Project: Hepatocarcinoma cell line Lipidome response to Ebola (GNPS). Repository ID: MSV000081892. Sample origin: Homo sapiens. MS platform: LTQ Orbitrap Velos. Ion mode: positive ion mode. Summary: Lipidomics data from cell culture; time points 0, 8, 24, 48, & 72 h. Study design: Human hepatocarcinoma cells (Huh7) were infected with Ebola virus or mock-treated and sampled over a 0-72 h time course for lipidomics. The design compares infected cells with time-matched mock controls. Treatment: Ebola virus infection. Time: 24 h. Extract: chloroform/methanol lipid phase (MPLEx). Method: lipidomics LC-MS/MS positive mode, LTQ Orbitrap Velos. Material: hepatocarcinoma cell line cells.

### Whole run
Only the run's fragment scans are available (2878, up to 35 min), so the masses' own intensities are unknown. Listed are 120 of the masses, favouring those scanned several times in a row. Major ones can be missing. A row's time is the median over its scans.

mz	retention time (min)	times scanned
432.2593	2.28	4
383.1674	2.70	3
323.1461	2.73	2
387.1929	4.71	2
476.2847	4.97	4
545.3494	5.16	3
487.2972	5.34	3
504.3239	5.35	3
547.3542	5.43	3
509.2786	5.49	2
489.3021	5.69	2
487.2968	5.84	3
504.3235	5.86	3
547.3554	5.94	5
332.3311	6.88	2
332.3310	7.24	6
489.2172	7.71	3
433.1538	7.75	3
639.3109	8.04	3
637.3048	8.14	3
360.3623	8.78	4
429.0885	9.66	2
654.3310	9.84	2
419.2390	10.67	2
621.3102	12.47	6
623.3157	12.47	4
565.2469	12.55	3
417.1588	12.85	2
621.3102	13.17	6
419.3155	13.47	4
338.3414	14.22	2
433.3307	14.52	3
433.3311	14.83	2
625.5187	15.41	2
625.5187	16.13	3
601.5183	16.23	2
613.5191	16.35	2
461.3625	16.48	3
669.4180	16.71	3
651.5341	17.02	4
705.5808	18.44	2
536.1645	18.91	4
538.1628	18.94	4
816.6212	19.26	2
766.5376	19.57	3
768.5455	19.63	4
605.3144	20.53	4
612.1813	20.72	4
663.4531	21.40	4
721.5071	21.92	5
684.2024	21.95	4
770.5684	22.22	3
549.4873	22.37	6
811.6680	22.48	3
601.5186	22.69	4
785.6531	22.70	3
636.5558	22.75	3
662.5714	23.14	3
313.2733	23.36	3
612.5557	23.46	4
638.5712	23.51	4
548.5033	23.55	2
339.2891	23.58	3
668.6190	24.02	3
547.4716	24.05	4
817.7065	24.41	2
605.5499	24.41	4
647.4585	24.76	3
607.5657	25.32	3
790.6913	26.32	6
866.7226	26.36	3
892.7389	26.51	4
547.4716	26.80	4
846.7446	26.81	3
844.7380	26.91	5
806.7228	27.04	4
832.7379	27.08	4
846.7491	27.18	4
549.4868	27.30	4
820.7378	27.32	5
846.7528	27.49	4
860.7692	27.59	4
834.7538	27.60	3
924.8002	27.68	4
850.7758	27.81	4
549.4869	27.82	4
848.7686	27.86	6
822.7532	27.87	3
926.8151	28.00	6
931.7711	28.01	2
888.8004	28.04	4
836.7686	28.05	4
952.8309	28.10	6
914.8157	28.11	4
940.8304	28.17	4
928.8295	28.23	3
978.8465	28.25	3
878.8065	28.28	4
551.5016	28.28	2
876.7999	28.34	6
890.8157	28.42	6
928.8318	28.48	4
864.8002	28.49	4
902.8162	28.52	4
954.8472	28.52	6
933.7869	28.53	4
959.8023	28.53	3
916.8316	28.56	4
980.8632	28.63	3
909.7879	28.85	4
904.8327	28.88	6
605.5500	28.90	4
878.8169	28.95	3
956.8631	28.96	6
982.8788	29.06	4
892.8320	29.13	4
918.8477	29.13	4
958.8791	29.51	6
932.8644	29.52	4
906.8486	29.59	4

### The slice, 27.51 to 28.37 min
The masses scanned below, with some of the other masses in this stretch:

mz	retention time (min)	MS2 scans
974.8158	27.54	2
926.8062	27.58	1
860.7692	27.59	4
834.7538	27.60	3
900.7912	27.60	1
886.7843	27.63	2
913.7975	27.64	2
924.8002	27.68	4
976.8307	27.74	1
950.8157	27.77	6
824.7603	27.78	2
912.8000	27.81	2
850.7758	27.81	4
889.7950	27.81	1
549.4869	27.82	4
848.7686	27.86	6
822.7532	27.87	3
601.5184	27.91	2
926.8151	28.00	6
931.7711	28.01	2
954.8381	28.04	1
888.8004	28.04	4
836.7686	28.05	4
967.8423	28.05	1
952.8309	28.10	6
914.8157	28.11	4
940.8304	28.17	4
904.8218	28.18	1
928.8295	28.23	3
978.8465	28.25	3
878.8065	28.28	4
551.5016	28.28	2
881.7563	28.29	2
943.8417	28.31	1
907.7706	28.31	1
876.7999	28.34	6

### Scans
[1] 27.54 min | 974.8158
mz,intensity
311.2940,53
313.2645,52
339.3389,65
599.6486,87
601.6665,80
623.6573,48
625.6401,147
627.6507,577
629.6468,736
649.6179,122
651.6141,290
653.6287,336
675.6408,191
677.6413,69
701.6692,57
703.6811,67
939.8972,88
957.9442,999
Best ion formula, uncertain: C63H108NO6+.

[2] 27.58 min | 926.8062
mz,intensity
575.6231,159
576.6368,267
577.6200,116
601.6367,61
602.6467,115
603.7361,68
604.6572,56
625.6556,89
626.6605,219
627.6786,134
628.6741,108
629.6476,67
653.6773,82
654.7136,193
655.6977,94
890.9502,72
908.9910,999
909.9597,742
Best ion formula, uncertain: C59H106NO6+. What was isolated is the M+2 isotope of that ion.

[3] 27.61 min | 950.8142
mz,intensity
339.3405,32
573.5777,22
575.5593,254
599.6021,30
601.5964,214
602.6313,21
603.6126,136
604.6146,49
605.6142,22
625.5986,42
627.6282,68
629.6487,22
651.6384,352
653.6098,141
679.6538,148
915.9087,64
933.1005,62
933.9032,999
Best ion formula, uncertain: C61H108NO6+. This scan alone may not settle the call.

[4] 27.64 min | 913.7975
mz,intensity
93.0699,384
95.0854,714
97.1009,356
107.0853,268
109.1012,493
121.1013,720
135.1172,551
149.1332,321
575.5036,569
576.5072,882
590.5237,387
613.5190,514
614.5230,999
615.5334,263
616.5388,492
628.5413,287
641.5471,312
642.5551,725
Best ion formula, uncertain: C57H105N2O6+. This ion alone may not settle the call. (p = 0.73).
Annotated peaks: 93.0699: C7H9+ | 95.0854: C7H11+ | 97.1009: C7H13+ | 107.0853: C8H11+ | 109.1012: C8H13+ | 121.1013: C9H13+ | 135.1172: C10H15+ | 149.1332: C11H17+ | 575.5036: C37H67O4+ | 613.5190: C40H69O4+ | 641.5471: C37H73N2O6+

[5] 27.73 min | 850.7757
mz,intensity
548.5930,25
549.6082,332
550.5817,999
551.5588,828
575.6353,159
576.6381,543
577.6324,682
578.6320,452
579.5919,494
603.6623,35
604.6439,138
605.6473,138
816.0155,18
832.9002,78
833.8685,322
Best ion formula, uncertain: C53H102NO6+. What was isolated is the M+2 isotope of that ion.

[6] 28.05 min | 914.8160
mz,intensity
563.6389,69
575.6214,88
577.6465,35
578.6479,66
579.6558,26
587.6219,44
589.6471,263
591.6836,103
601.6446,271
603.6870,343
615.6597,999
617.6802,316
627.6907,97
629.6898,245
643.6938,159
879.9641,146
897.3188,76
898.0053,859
Best ion formula, uncertain: C58H108NO6+.

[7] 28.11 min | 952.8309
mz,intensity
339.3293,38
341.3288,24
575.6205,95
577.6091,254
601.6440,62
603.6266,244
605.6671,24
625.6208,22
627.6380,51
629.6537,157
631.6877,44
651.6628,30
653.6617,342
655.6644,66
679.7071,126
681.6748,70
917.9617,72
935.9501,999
Best ion formula, uncertain: C61H110NO6+. This scan alone may not settle the call.

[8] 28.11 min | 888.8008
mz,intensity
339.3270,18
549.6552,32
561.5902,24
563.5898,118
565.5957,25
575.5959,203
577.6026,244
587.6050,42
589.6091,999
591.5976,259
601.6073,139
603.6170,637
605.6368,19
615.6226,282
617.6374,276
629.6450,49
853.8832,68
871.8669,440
The ion is C56H106NO6+. This scan alone may not settle the call.

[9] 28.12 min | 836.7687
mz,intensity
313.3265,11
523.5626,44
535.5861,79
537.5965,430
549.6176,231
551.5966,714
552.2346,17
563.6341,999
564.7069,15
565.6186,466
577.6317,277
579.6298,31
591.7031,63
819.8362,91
The ion is C52H102NO6+. This scan alone may not settle the call.

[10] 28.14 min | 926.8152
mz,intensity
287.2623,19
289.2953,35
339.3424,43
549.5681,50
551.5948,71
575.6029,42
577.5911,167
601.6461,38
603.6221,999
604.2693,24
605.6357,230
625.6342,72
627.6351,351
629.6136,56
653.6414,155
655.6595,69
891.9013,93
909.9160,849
Best ion formula, uncertain: C59H108NO6+. This scan alone may not settle the call.

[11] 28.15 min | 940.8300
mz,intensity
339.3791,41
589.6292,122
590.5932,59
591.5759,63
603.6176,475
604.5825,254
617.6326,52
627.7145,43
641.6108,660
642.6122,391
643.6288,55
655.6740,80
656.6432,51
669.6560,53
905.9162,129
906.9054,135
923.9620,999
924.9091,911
Best ion formula, uncertain: C60H110NO6+. This scan alone may not settle the call. Some main peaks are unassigned, so the spectrum may be mixed.

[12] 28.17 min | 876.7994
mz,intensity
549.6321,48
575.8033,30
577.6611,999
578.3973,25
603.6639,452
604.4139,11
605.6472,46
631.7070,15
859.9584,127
The ion is C55H106NO6+. This scan alone may not settle the call.

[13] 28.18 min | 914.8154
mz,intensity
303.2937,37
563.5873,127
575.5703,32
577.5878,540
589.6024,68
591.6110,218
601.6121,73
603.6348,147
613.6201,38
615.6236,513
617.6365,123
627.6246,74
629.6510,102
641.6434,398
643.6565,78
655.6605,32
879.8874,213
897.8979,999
Best ion formula, uncertain: C58H108NO6+.

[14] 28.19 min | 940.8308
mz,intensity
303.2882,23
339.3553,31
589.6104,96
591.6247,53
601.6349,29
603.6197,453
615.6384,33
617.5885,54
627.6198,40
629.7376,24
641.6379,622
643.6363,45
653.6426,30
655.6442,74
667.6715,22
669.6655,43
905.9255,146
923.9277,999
Best ion formula, uncertain: C60H110NO6+. Some main peaks are unassigned, so the spectrum may be mixed.

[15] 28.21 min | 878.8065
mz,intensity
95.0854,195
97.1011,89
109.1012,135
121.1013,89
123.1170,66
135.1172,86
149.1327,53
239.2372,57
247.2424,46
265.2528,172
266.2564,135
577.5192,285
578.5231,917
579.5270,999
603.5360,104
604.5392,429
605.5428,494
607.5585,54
The ion is C55H106NO6+. What was isolated is the M+2 isotope of that ion.

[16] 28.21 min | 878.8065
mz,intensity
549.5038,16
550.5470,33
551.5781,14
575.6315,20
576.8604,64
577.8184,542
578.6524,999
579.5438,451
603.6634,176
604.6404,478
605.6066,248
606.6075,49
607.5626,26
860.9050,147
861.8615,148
The ion is C55H106NO6+. What was isolated is the M+2 isotope of that ion.

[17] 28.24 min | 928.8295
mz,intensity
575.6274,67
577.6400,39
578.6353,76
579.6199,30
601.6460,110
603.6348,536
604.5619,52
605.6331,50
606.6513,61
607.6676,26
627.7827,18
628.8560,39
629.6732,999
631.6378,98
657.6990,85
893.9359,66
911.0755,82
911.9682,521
Best ion formula, uncertain: C59H110NO6+.

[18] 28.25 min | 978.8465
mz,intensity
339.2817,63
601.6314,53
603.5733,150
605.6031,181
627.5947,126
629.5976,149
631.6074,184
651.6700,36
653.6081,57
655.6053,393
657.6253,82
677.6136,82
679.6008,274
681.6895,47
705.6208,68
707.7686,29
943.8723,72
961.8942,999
Best ion formula, uncertain: C63H112NO6+. This scan alone may not settle the call. (p = 0.77).
Annotated peaks: 601.6314: C42H81O+ | 603.5733: C40H75O3+ | 605.6031: C44H77+ | 627.5947: C39H79O5+ | 631.6074: C45H77N+• | 653.6081: C41H81O5+ | 679.6008: C46H79O3+ | 681.6895: C48H89O+ | 705.6208: C48H81O3+

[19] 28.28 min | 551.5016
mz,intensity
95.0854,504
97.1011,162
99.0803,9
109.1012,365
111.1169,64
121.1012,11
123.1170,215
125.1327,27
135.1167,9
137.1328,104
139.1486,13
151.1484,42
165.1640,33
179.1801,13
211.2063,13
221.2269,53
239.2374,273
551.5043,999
The ion is C35H67O4+. (p = 1.00). Likely class: Glycerolipids.
Annotated peaks: 95.0854: C7H11+ | 97.1011: C7H13+ | 109.1012: C8H13+ | 111.1169: C8H15+ | 123.1170: C9H15+ | 125.1327: C9H17+ | 137.1328: C10H17+ | 151.1484: C11H19+ | 165.1640: C12H21+ | 221.2269: C16H29+ | 239.2374: C16H31O+ | 551.5043: C35H67O4+ (precursor)

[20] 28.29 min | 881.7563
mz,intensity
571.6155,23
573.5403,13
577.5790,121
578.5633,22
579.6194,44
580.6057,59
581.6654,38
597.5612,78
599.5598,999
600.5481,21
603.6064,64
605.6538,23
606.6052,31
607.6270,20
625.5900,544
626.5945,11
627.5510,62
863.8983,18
C55H102NaO6+; most likely C55H102O6 as [M+Na]+. No structure assigned. (p = 0.90). Likely class: Glycerolipids. This scan alone may not settle the call.
Annotated peaks: 599.5598: C37H75O5+

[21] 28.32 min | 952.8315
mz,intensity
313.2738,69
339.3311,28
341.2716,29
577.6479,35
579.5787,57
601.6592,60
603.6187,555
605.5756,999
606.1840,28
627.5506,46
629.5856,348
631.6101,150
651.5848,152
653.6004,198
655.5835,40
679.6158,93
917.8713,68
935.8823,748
Best ion formula, uncertain: C61H110NO6+.

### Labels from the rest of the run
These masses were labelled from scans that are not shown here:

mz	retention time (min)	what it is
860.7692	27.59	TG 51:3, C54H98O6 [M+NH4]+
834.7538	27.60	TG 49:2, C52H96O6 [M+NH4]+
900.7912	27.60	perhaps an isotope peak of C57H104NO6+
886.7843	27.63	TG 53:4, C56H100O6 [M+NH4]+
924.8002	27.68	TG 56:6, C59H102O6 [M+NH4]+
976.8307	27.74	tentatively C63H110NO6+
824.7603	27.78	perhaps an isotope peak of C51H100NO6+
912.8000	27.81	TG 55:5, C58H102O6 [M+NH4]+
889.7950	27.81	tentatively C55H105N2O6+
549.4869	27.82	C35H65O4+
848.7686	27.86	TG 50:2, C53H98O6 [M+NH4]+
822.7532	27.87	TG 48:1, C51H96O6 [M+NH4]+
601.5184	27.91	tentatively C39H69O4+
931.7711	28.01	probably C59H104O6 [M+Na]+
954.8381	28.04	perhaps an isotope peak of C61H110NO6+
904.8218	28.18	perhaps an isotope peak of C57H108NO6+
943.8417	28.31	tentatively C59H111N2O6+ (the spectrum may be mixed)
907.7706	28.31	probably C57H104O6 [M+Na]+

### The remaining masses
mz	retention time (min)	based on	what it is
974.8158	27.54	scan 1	tentatively C63H108NO6+
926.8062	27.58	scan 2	perhaps an isotope peak of C59H106NO6+
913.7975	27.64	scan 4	tentatively C57H105N2O6+
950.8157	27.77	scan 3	tentatively C61H108NO6+
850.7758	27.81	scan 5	perhaps an isotope peak of C53H102NO6+
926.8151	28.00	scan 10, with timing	probably [M+NH4]+ of the molecule that gives 931.7711 (C59H104O6)
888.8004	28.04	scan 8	probably C56H106NO6+
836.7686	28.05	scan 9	probably C52H102NO6+
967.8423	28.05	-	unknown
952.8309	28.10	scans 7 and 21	tentatively C61H110NO6+
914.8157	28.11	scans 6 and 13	tentatively C58H108NO6+
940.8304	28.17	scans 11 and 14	tentatively C60H110NO6+ (the spectrum may be mixed)
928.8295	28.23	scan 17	tentatively C59H110NO6+
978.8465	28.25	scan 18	tentatively C63H112NO6+
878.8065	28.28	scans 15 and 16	perhaps an isotope peak of C55H106NO6+
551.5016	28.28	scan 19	C35H67O4+
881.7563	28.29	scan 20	probably C55H102O6 [M+Na]+
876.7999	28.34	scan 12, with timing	probably [M+NH4]+ of the molecule that gives 881.7563 (C55H102O6)

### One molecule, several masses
- At 28.01 min, 2 masses probably come from one molecule, C59H104O6: 931.7711 [M+Na]+ and 926.8151 [M+NH4]+.
- At 28.29 min, 2 masses probably come from one molecule, C55H102O6: 881.7563 [M+Na]+ and 876.7999 [M+NH4]+.